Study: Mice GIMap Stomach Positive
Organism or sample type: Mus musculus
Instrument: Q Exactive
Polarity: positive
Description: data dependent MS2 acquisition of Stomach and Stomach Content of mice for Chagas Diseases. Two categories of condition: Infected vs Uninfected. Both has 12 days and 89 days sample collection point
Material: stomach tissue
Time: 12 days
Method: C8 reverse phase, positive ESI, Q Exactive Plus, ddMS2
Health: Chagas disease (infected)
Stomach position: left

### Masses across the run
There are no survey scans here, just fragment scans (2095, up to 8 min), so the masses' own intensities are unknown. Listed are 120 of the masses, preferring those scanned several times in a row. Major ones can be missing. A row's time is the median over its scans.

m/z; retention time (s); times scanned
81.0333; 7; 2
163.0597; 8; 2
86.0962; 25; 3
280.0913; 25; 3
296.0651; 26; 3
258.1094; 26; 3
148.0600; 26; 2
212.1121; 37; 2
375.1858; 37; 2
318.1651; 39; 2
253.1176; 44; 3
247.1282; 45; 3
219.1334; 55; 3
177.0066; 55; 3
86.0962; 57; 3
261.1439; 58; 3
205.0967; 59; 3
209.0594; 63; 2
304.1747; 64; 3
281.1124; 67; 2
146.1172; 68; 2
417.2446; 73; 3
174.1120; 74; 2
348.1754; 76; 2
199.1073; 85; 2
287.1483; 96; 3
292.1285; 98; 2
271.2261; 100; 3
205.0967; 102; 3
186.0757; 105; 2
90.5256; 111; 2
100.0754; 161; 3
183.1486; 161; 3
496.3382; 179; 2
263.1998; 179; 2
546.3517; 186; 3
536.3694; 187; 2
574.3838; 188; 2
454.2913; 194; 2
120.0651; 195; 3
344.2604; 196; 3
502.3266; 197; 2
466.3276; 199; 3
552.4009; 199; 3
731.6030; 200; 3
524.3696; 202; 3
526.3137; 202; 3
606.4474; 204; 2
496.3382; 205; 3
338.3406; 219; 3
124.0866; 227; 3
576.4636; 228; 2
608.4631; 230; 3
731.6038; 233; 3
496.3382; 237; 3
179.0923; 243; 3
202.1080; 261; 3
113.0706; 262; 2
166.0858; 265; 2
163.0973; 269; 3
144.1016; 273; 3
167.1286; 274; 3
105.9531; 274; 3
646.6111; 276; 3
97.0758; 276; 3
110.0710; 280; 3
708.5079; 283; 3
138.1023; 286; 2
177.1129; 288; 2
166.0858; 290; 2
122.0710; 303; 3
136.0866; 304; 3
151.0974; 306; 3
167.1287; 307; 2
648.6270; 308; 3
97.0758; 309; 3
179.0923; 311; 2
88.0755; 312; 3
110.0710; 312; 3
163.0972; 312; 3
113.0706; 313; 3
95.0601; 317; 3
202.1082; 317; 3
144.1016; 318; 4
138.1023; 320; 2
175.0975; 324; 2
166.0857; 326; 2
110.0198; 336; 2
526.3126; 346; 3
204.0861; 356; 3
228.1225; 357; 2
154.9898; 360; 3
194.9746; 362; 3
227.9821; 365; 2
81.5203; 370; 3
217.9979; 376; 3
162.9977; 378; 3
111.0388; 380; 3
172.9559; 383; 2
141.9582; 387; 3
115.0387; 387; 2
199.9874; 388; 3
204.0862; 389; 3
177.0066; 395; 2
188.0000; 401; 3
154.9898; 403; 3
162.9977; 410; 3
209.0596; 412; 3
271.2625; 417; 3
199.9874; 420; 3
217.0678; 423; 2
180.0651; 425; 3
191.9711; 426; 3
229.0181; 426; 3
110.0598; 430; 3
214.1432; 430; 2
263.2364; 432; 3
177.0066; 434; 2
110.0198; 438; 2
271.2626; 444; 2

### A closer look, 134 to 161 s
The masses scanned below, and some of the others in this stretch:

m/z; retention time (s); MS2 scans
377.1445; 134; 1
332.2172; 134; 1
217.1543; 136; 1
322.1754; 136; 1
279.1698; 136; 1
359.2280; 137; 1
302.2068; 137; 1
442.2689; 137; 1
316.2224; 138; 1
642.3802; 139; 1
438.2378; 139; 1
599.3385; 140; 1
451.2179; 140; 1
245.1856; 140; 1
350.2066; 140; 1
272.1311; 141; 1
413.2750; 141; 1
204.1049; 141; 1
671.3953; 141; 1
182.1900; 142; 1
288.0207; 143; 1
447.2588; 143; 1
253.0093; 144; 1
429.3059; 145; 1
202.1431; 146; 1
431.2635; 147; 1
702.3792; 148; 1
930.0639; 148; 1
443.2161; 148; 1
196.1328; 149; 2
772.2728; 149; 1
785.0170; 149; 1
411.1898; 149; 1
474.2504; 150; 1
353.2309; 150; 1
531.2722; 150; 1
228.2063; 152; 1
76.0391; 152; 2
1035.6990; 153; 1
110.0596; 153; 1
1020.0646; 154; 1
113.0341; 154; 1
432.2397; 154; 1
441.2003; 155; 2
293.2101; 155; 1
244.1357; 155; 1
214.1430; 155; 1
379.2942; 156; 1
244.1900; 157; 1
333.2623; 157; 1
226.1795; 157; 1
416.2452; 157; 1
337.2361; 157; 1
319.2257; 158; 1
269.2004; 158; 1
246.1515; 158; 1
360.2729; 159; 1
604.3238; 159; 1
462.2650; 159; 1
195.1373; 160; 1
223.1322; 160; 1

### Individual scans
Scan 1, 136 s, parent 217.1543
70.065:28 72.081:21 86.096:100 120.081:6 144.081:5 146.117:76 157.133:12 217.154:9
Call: Level 3: related to the [M+H]+ ion of H-Leu-Ile-OH, CCC(C)C(NC(=O)C(N)CC(C)C)C(=O)O, with -C2H4 (-28.0313 Da). So [M+H]+ of C10H20N2O3. Treat the relationship as a lead only.
Peak assignments:
  70.065 = C4H8N+
  72.081 = C4H10N+
  86.096 = C5H12N+
  120.081 = C8H10N+
  146.117 = C7H16NO2+
  157.133 = C8H17N2O+
  217.154 = C10H21N2O3+ (precursor)

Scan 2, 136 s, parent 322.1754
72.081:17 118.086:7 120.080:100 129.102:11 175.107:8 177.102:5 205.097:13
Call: Likely formula C16H23N3O4 ([M+H]+, ion C16H24N3O4+). Estimated probability 1.00.
Peak assignments:
  72.081 = C4H10N+
  118.086 = C5H12NO2+
  120.080 = C8H10N+
  129.102 = C6H13N2O+
  175.107 = C7H15N2O3+
  177.102 = C10H13N2O+
  205.097 = C11H13N2O2+

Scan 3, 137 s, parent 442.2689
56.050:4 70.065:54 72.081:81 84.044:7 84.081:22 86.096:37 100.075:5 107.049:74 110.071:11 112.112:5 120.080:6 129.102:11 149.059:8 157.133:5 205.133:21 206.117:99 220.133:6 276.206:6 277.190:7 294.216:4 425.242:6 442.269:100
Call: Likely formula C25H35N3O4 ([M+H]+, ion C25H36N3O4+). Estimated probability 0.95. Class: Phenols.
Peak assignments:
  56.050 = C3H6N+
  70.065 = C4H8N+
  72.081 = C4H10N+
  84.044 = C4H6NO+
  84.081 = C5H10N+
  86.096 = C5H12N+
  100.075 = C5H10NO+
  107.049 = C7H7O+
  110.071 = C5H8N3+
  112.112 = C7H14N+
  120.080 = C8H10N+
  129.102 = C6H13N2O+
  149.059 = C9H9O2+
  157.133 = C8H17N2O+
  205.133 = C12H17N2O+
  206.117 = C12H16NO2+
  220.133 = C13H18NO2+
  276.206 = C16H26N3O+
  277.190 = C16H25N2O2+
  294.216 = C16H28N3O2+
  425.242 = C25H33N2O4+
  442.269 = C25H36N3O4+ (precursor)
Ranked candidates for C25H35N3O4 [M+H]+:
  NCCCCN(CCCNC(=O)CCc1ccc(O)cc1)C(=O)CCc1ccc(O)cc1 (in silico) 0.17
  O=C(CCc1ccc(O)cc1)NCCCCNCCCNC(=O)CCc1ccc(O)cc1 (in silico) 0.03
  something else 0.80

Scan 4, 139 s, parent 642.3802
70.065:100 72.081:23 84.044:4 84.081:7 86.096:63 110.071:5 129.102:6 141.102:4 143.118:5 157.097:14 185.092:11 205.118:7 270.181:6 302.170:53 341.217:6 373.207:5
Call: Likely formula C29H51N7O9 ([M+H]+, ion C29H52N7O9+). Estimated probability 0.99. Class: Polypeptides.
Peak assignments:
  70.065 = C4H8N+
  72.081 = C4H10N+
  84.044 = C4H6NO+
  84.081 = C5H10N+
  86.096 = C5H12N+
  110.071 = C5H8N3+
  129.102 = C6H13N2O+
  141.102 = C7H13N2O+
  143.118 = C7H15N2O+
  157.097 = C7H13N2O2+
  185.092 = C8H13N2O3+
  205.118 = C8H17N2O4+
  270.181 = C13H24N3O3+
  302.170 = C13H24N3O5+
  341.217 = C16H29N4O4+
  373.207 = C16H29N4O6+
Ranked candidates for C29H51N7O9 [M+H]+:
  CC(C)CC(N)C(=O)NCC(=O)NC(C(=O)NC(C)C(=O)N1CCCC1C(=O)NC(CO)C(=O)NC(C(=O)O)C(C)C)C(C)C (in silico) 0.15
  something else 0.85

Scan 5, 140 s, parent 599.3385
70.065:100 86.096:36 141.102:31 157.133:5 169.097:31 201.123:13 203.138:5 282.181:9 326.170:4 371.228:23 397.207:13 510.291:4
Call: Likely formula C27H46N6O9 ([M+H]+, ion C27H47N6O9+). Estimated probability 0.99. Class: Polypeptides.
Peak assignments:
  70.065 = C4H8N+
  86.096 = C5H12N+
  141.102 = C7H13N2O+
  157.133 = C8H17N2O+
  169.097 = C8H13N2O2+
  201.123 = C9H17N2O3+
  203.138 = C9H19N2O3+
  282.181 = C14H24N3O3+
  326.170 = C15H24N3O5+
  397.207 = C18H29N4O6+
  510.291 = C24H40N5O7+

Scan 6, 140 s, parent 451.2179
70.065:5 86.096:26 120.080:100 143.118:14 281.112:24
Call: Likely formula C21H30N4O7 ([M+H]+, ion C21H31N4O7+). Estimated probability 0.99. Class: Polypeptides.
Peak assignments:
  70.065 = C4H8N+
  86.096 = C5H12N+
  120.080 = C8H10N+
  143.118 = C7H15N2O+
  281.112 = C13H17N2O5+

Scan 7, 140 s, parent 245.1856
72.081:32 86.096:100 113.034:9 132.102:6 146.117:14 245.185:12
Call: Likely formula C12H24N2O3 ([M+H]+, ion C12H25N2O3+). Estimated probability 0.98. Class: Carboxylic acids and derivatives.
Peak assignments:
  72.081 = C4H10N+
  86.096 = C5H12N+
  113.034 = C4H5N2O2+
  132.102 = C6H14NO2+
  146.117 = C7H16NO2+
  245.185 = C12H25N2O3+ (precursor)

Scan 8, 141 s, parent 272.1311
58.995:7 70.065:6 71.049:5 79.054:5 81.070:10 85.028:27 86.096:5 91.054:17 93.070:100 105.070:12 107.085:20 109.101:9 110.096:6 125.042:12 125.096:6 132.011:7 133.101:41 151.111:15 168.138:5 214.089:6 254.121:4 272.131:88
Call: Best ion formula, uncertain: C13H22NO3S+. Another ion of the same compound would help confirm this. Estimated probability 0.75.
Peak assignments:
  58.995 = C2H3S+
  70.065 = C4H8N+
  71.049 = C4H7O+
  79.054 = C6H7+
  81.070 = C6H9+
  85.028 = C4H5O2+
  86.096 = C5H12N+
  91.054 = C7H7+
  93.070 = C7H9+
  105.070 = C8H9+
  107.085 = C8H11+
  109.101 = C8H13+
  110.096 = C7H12N+
  125.042 = C7H9S+
  125.096 = C8H13O+
  132.011 = C4H6NO2S+
  133.101 = C10H13+
  151.111 = C10H15O+
  168.138 = C10H18NO+
  214.089 = C10H16NO2S+
  254.121 = C13H20NO2S+
  272.131 = C13H22NO3S+ (precursor)

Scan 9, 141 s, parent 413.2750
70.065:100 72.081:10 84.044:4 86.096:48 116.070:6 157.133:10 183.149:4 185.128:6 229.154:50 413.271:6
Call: Likely formula C20H36N4O5 ([M+H]+, ion C20H37N4O5+). Estimated probability 0.99. Class: Polypeptides.
Peak assignments:
  70.065 = C4H8N+
  72.081 = C4H10N+
  84.044 = C4H6NO+
  86.096 = C5H12N+
  116.070 = C5H10NO2+
  157.133 = C8H17N2O+
  183.149 = C10H19N2O+
  185.128 = C9H17N2O2+
  229.154 = C11H21N2O3+
  413.271 = C20H37N4O5+ (precursor)

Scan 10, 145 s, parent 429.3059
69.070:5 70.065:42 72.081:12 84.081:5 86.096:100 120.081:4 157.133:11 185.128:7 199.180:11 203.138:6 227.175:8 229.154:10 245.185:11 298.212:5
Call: Likely formula C21H40N4O5 ([M+H]+, ion C21H41N4O5+). Estimated probability 0.98. Class: Polypeptides.
Peak assignments:
  69.070 = C5H9+
  70.065 = C4H8N+
  72.081 = C4H10N+
  84.081 = C5H10N+
  86.096 = C5H12N+
  120.081 = C8H10N+
  157.133 = C8H17N2O+
  185.128 = C9H17N2O2+
  199.180 = C11H23N2O+
  203.138 = C9H19N2O3+
  227.175 = C12H23N2O2+
  229.154 = C11H21N2O3+
  245.185 = C12H25N2O3+
  298.212 = C15H28N3O3+

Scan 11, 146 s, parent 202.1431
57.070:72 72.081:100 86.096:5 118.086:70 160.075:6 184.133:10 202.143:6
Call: Likely formula C10H19NO3 ([M+H]+, ion C10H20NO3+). Estimated probability 0.99. Class: Carboxylic acids and derivatives.
Peak assignments:
  57.070 = C4H9+
  72.081 = C4H10N+
  86.096 = C5H12N+
  118.086 = C5H12NO2+
  184.133 = C10H18NO2+
  202.143 = C10H20NO3+ (precursor)
Ranked candidates for C10H19NO3 [M+H]+:
  3-methyl-2-(2-methylbutanoylamino)butanoic acid, CCC(C)C(=O)NC(C(=O)O)C(C)C (in silico) 0.07
  CC(C)CC(=O)NC(C(=O)O)C(C)C 0.04
  something else 0.89

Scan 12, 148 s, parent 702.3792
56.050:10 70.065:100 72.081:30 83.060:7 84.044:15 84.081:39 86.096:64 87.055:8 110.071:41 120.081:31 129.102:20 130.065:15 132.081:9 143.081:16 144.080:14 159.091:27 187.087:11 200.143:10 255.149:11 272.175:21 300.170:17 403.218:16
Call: Likely formula C34H51N7O9 ([M+H]+, ion C34H52N7O9+). Estimated probability 0.85. Class: Polypeptides. A better scan would help confirm this.
Peak assignments:
  56.050 = C3H6N+
  70.065 = C4H8N+
  72.081 = C4H10N+
  83.060 = C4H7N2+
  84.044 = C4H6NO+
  84.081 = C5H10N+
  86.096 = C5H12N+
  87.055 = C3H7N2O+
  110.071 = C5H8N3+
  120.081 = C8H10N+
  129.102 = C6H13N2O+
  130.065 = C9H8N+
  132.081 = C9H10N+
  143.081 = C6H11N2O2+
  144.080 = C10H10N+
  159.091 = C10H11N2+
  187.087 = C11H11N2O+
  200.143 = C14H18N+
  255.149 = C16H19N2O+
  272.175 = C16H22N3O+
  300.170 = C17H22N3O2+
  403.218 = C17H31N4O7+

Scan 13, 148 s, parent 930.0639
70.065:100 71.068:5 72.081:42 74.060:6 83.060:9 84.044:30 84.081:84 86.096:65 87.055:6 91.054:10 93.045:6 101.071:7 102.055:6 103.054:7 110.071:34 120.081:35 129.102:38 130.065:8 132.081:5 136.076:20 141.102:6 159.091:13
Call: Small ions: 159.091 C10H11N2+, 141.102 C7H13N2O+, 136.076 C8H10NO+, 132.081 C9H10N+, 130.065 C9H8N+, 129.102 C6H13N2O+, 120.081 C8H10N+, 110.071 C5H8N3+, 103.054 C8H7+, 102.055 C4H8NO2+, 101.071 C4H9N2O+, 93.045 C5H5N2+, 91.054 C7H7+, 87.055 C3H7N2O+, 86.096 C5H12N+, 84.081 C5H10N+, 84.044 C4H6NO+, 83.060 C4H7N2+, 74.060 C3H8NO+, 72.081 C4H10N+, 70.065 C4H8N+. Possible markers: 136.076 (tyrosine immonium), 120.081 (phenylalanine immonium), 110.071 (histidine immonium). No formula scored well. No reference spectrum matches.

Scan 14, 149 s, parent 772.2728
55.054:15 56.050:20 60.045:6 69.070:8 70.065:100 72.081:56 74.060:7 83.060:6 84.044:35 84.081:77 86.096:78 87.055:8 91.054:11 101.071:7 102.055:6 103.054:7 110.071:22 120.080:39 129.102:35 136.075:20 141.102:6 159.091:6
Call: Small ions: 159.091 C10H11N2+, 141.102 C7H13N2O+, 136.075 C8H10NO+, 129.102 C6H13N2O+, 120.080 C8H10N+, 110.071 C5H8N3+, 103.054 C8H7+, 102.055 C4H8NO2+, 101.071 C4H9N2O+, 91.054 C7H7+, 87.055 C3H7N2O+, 86.096 C5H12N+, 84.081 C5H10N+, 84.044 C4H6NO+, 83.060 C4H7N2+, 74.060 C3H8NO+, 72.081 C4H10N+, 70.065 C4H8N+, 69.070 C5H9+, 60.045 C2H6NO+, 56.050 C3H6N+, 55.054 C4H7+. Possible markers: 136.075 (tyrosine immonium), 120.080 (phenylalanine immonium), 110.071 (histidine immonium). No formula scored well. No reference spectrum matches.

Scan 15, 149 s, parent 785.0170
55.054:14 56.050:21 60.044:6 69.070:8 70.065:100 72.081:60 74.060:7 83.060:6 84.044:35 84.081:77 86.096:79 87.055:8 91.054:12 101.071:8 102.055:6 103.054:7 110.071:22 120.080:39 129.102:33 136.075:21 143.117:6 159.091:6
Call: Small ions: 159.091 C10H11N2+, 143.117 C7H15N2O+, 136.075 C8H10NO+, 129.102 C6H13N2O+, 120.080 C8H10N+, 110.071 C5H8N3+, 103.054 C8H7+, 102.055 C4H8NO2+, 101.071 C4H9N2O+, 91.054 C7H7+, 87.055 C3H7N2O+, 86.096 C5H12N+, 84.081 C5H10N+, 84.044 C4H6NO+, 83.060 C4H7N2+, 74.060 C3H8NO+, 72.081 C4H10N+, 70.065 C4H8N+, 69.070 C5H9+, 60.044 C2H6NO+, 56.050 C3H6N+, 55.054 C4H7+. Possible markers: 136.075 (tyrosine immonium), 120.080 (phenylalanine immonium), 110.071 (histidine immonium). No formula scored well. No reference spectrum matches.

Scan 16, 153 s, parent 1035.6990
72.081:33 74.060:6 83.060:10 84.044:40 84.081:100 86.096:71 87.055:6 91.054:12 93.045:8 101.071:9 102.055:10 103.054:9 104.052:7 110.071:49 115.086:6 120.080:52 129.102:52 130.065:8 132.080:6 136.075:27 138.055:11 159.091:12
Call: Small ions: 159.091 C10H11N2+, 138.055 C7H8NO2+, 136.075 C8H10NO+, 132.080 C9H10N+, 130.065 C9H8N+, 129.102 C6H13N2O+, 120.080 C8H10N+, 115.086 C5H11N2O+, 110.071 C5H8N3+, 103.054 C8H7+, 102.055 C4H8NO2+, 101.071 C4H9N2O+, 93.045 C5H5N2+, 91.054 C7H7+, 87.055 C3H7N2O+, 86.096 C5H12N+, 84.081 C5H10N+, 84.044 C4H6NO+, 83.060 C4H7N2+, 74.060 C3H8NO+, 72.081 C4H10N+. Possible markers: 136.075 (tyrosine immonium), 120.080 (phenylalanine immonium), 110.071 (histidine immonium). No formula scored well. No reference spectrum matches.

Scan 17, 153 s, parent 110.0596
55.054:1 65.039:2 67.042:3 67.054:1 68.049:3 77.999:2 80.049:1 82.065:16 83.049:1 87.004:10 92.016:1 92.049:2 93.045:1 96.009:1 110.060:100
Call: Best ion formula, uncertain: C6H8NO+. Estimated probability 0.89.
Peak assignments:
  55.054 = C4H7+
  65.039 = C5H5+
  67.054 = C5H7+
  68.049 = C4H6N+
  80.049 = C5H6N+
  82.065 = C5H8N+
  83.049 = C5H7O+
  92.049 = C6H6N+
  110.060 = C6H8NO+ (precursor)

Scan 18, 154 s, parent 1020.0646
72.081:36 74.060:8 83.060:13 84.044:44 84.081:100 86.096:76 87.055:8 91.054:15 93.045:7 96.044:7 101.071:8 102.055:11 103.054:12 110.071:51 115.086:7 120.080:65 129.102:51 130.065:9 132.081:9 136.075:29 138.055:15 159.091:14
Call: Small ions: 159.091 C10H11N2+, 138.055 C7H8NO2+, 136.075 C8H10NO+, 132.081 C9H10N+, 130.065 C9H8N+, 129.102 C6H13N2O+, 120.080 C8H10N+, 115.086 C5H11N2O+, 110.071 C5H8N3+, 103.054 C8H7+, 102.055 C4H8NO2+, 101.071 C4H9N2O+, 96.044 C5H6NO+, 93.045 C5H5N2+, 91.054 C7H7+, 87.055 C3H7N2O+, 86.096 C5H12N+, 84.081 C5H10N+, 84.044 C4H6NO+, 83.060 C4H7N2+, 74.060 C3H8NO+, 72.081 C4H10N+. Possible markers: 136.075 (tyrosine immonium), 120.080 (phenylalanine immonium), 110.071 (histidine immonium). No formula scored well. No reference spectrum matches.

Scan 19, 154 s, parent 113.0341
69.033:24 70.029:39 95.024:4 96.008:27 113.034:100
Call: Tentatively Uracil, O=c1cc[nH]c(=O)[nH]1 or a related isomer (C4H4N2O2, [M+H]+). Estimated probability 0.58. Class: Diazines.
Peak assignments:
  70.029 = C3H4NO+
  95.024 = C4H3N2O+
  96.008 = C4H2NO2+
  113.034 = C4H5N2O2+ (precursor)
Ranked candidates for C4H4N2O2 [M+H]+:
  Uracil, O=c1cc[nH]c(=O)[nH]1 0.40
  something else 0.60

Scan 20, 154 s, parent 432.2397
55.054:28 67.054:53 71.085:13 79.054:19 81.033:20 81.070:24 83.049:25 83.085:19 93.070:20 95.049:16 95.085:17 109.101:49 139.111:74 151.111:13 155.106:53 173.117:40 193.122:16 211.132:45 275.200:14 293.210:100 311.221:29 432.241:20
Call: Best ion formula, uncertain: C21H38NO6S+. Another ion of the same compound would help confirm this. Estimated probability 0.85.
Peak assignments:
  55.054 = C4H7+
  67.054 = C5H7+
  71.085 = C5H11+
  79.054 = C6H7+
  81.033 = C5H5O+
  81.070 = C6H9+
  83.049 = C5H7O+
  83.085 = C6H11+
  93.070 = C7H9+
  95.049 = C6H7O+
  95.085 = C7H11+
  109.101 = C8H13+
  139.111 = C9H15O+
  151.111 = C10H15O+
  155.106 = C9H15O2+
  173.117 = C9H17O3+
  193.122 = C12H17O2+
  211.132 = C12H19O3+
  275.200 = C18H27O2+
  293.210 = C18H29O3+
  311.221 = C18H31O4+
  432.241 = C21H38NO6S+ (precursor)

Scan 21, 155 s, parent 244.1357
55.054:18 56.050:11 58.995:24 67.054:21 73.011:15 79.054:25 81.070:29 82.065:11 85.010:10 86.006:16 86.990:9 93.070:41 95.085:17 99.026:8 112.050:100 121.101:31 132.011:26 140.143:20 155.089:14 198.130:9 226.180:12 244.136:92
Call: Likely formula C12H21NO2S ([M+H]+, ion C12H22NO2S+). Estimated probability 0.82. Class: Carboxylic acids and derivatives.
Peak assignments:
  55.054 = C4H7+
  56.050 = C3H6N+
  58.995 = C2H3S+
  67.054 = C5H7+
  73.011 = C3H5S+
  79.054 = C6H7+
  81.070 = C6H9+
  82.065 = C5H8N+
  85.010 = C4H5S+
  86.006 = C3H4NS+
  86.990 = C3H3OS+
  93.070 = C7H9+
  95.085 = C7H11+
  99.026 = C5H7S+
  121.101 = C9H13+
  132.011 = C4H6NO2S+
  140.143 = C9H18N+
  155.089 = C9H15S+
  198.130 = C11H20NS+
  244.136 = C12H22NO2S+ (precursor)
Ranked candidates for C12H21NO2S [M+H]+:
  CCCCCC=CCC1NC(C(=O)O)CS1 (in silico) 0.17
  CC(C)=CCCC(C)C1NC(C(=O)O)CS1 0.04
  something else 0.79

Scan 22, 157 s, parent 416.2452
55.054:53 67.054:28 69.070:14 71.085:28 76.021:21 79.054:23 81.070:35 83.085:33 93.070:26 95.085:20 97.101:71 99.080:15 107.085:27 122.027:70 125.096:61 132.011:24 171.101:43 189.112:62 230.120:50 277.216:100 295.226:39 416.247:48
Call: Likely formula C21H37NO5S ([M+H]+, ion C21H38NO5S+). Estimated probability 0.70.
Peak assignments:
  55.054 = C4H7+
  67.054 = C5H7+
  69.070 = C5H9+
  71.085 = C5H11+
  76.021 = C2H6NS+
  79.054 = C6H7+
  81.070 = C6H9+
  83.085 = C6H11+
  93.070 = C7H9+
  95.085 = C7H11+
  97.101 = C7H13+
  99.080 = C6H11O+
  107.085 = C8H11+
  122.027 = C3H8NO2S+
  125.096 = C8H13O+
  132.011 = C4H6NO2S+
  171.101 = C9H15O3+
  189.112 = C9H17O4+
  230.120 = C11H20NO2S+
  277.216 = C18H29O2+
  295.226 = C18H31O3+
  416.247 = C21H38NO5S+ (precursor)
Ranked candidates for C21H37NO5S [M+H]+:
  CCCCCC=CC(CC(=O)CCCCCCCC(=O)O)SCC(N)C(=O)O (in silico) 0.15
  something else 0.85

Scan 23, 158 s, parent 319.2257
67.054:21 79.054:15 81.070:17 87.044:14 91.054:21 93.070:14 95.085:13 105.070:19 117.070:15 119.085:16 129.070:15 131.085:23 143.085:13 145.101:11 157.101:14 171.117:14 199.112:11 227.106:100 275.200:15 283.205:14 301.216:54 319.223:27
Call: Ion formula C20H31O3+; adduct and structure open. Estimated probability 1.00.
Peak assignments:
  67.054 = C5H7+
  79.054 = C6H7+
  81.070 = C6H9+
  87.044 = C4H7O2+
  91.054 = C7H7+
  93.070 = C7H9+
  95.085 = C7H11+
  105.070 = C8H9+
  117.070 = C9H9+
  119.085 = C9H11+
  129.070 = C10H9+
  131.085 = C10H11+
  143.085 = C11H11+
  145.101 = C11H13+
  157.101 = C12H13+
  171.117 = C13H15+
  275.200 = C18H27O2+
  283.205 = C20H27O+
  301.216 = C20H29O2+
  319.223 = C20H31O3+ (precursor)

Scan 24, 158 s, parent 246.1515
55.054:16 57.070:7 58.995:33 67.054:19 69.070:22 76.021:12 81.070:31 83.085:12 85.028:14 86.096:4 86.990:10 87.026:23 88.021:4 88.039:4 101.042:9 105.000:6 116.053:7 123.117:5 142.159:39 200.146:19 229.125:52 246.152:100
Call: Tentatively 2-octyl-1,3-thiazolidine-4-carboxylic acid, CCCCCCCCC1NC(C(=O)O)CS1 (C12H23NO2S, [M+H]+). Estimated probability 0.70. Class: Carboxylic acids and derivatives.
Peak assignments:
  55.054 = C4H7+
  57.070 = C4H9+
  58.995 = C2H3S+
  67.054 = C5H7+
  69.070 = C5H9+
  76.021 = C2H6NS+
  81.070 = C6H9+
  83.085 = C6H11+
  85.028 = C4H5O2+
  86.096 = C5H12N+
  86.990 = C3H3OS+
  87.026 = C4H7S+
  88.021 = C3H6NS+
  88.039 = C3H6NO2+
  101.042 = C5H9S+
  105.000 = C3H5O2S+
  116.053 = C5H10NS+
  123.117 = C9H15+
  142.159 = C9H20N+
  200.146 = C11H22NS+
  229.125 = C12H21O2S+
  246.152 = C12H24NO2S+ (precursor)
Ranked candidates for C12H23NO2S [M+H]+:
  2-octyl-1,3-thiazolidine-4-carboxylic acid, CCCCCCCCC1NC(C(=O)O)CS1 0.70
  something else 0.30

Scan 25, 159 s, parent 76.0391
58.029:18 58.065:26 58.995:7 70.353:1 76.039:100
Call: Likely formula C2H5NO2 ([M+H]+, ion C2H6NO2+).

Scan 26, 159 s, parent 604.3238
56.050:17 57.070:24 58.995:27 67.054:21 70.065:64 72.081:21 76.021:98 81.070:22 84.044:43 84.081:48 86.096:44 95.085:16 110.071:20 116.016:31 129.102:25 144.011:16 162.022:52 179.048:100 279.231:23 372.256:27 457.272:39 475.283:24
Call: Likely formula C28H49N3O9S ([M+H]+, ion C28H50N3O9S+). Estimated probability 0.74. Class: Carboxylic acids and derivatives. A better scan would help confirm this.
Peak assignments:
  56.050 = C3H6N+
  57.070 = C4H9+
  58.995 = C2H3S+
  67.054 = C5H7+
  70.065 = C4H8N+
  72.081 = C4H10N+
  76.021 = C2H6NS+
  81.070 = C6H9+
  84.044 = C4H6NO+
  84.081 = C5H10N+
  86.096 = C5H12N+
  95.085 = C7H11+
  110.071 = C5H8N3+
  116.016 = C4H6NOS+
  129.102 = C6H13N2O+
  144.011 = C5H6NO2S+
  162.022 = C5H8NO3S+
  279.231 = C18H31O2+
  372.256 = C20H38NO3S+
  457.272 = C23H41N2O5S+
  475.283 = C23H43N2O6S+

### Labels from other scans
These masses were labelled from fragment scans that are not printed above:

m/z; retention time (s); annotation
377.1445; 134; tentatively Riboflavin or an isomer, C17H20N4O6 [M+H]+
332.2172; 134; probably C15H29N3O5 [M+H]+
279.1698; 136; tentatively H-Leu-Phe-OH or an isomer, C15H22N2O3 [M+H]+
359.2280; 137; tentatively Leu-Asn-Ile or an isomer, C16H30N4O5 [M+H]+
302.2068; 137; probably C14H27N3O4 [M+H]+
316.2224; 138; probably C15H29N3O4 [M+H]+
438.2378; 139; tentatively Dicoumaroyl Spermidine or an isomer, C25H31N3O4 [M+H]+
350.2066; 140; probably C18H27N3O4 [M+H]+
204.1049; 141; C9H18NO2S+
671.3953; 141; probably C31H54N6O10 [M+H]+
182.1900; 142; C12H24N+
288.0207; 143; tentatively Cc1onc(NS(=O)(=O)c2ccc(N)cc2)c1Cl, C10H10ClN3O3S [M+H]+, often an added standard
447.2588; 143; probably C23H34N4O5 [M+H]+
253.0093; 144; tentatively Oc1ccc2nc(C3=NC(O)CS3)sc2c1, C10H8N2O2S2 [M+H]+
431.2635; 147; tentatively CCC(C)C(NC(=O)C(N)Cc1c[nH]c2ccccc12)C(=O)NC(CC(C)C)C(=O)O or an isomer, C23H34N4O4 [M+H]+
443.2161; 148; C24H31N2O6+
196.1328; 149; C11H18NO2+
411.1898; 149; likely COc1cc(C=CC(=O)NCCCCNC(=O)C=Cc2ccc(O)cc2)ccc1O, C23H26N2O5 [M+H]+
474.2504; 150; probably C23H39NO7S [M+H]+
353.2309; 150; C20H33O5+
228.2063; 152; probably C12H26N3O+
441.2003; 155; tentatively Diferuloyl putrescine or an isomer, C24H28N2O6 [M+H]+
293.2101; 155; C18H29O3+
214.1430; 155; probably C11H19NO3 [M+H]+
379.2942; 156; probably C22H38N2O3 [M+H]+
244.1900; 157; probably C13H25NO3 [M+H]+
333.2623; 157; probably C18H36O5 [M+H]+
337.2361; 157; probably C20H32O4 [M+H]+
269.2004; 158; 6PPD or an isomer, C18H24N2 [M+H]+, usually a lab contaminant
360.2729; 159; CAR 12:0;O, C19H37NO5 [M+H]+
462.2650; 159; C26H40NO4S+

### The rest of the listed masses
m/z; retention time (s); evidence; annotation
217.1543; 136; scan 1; probably C10H20N2O3 [M+H]+
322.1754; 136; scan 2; probably C16H23N3O4 [M+H]+
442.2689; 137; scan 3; probably C25H35N3O4 [M+H]+
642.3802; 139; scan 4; probably C29H51N7O9 [M+H]+
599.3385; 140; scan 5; probably C27H46N6O9 [M+H]+
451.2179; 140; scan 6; probably C21H30N4O7 [M+H]+
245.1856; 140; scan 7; probably C12H24N2O3 [M+H]+
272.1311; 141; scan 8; tentatively C13H22NO3S+
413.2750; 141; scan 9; probably C20H36N4O5 [M+H]+
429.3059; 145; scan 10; probably C21H40N4O5 [M+H]+
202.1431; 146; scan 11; probably C10H19NO3 [M+H]+
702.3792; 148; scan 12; probably C34H51N7O9 [M+H]+
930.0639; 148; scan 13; unassigned
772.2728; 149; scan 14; unassigned
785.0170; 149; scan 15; unassigned
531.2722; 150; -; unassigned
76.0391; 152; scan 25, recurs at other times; probably C2H5NO2 [M+H]+ (perhaps background, or a peak's tail)
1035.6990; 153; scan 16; unassigned
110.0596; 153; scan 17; tentatively C6H8NO+
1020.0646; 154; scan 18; unassigned
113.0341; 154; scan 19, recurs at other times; tentatively Uracil or an isomer, C4H4N2O2 [M+H]+ (perhaps background, or a peak's tail)
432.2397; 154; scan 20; tentatively C21H38NO6S+
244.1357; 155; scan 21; probably C12H21NO2S [M+H]+
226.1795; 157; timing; probably [M+H-H2O]+ of the molecule that gives 244.1900 (C13H25NO3)
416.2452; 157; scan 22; probably C21H37NO5S [M+H]+
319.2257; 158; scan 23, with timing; probably [M+H-H2O]+ of the molecule that gives 337.2361 (C20H32O4)
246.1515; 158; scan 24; tentatively 2-octyl-1,3-thiazolidine-4-carboxylic acid, C12H23NO2S [M+H]+
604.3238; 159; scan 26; probably C28H49N3O9S [M+H]+
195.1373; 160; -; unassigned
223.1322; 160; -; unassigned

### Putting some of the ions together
- At 157 s, 2 masses probably come from one molecule, C13H25NO3: 244.1900 [M+H]+ and 226.1795 [M+H-H2O]+.
- At 157 s, 2 masses probably come from one molecule, C20H32O4: 337.2361 [M+H]+ and 319.2257 [M+H-H2O]+.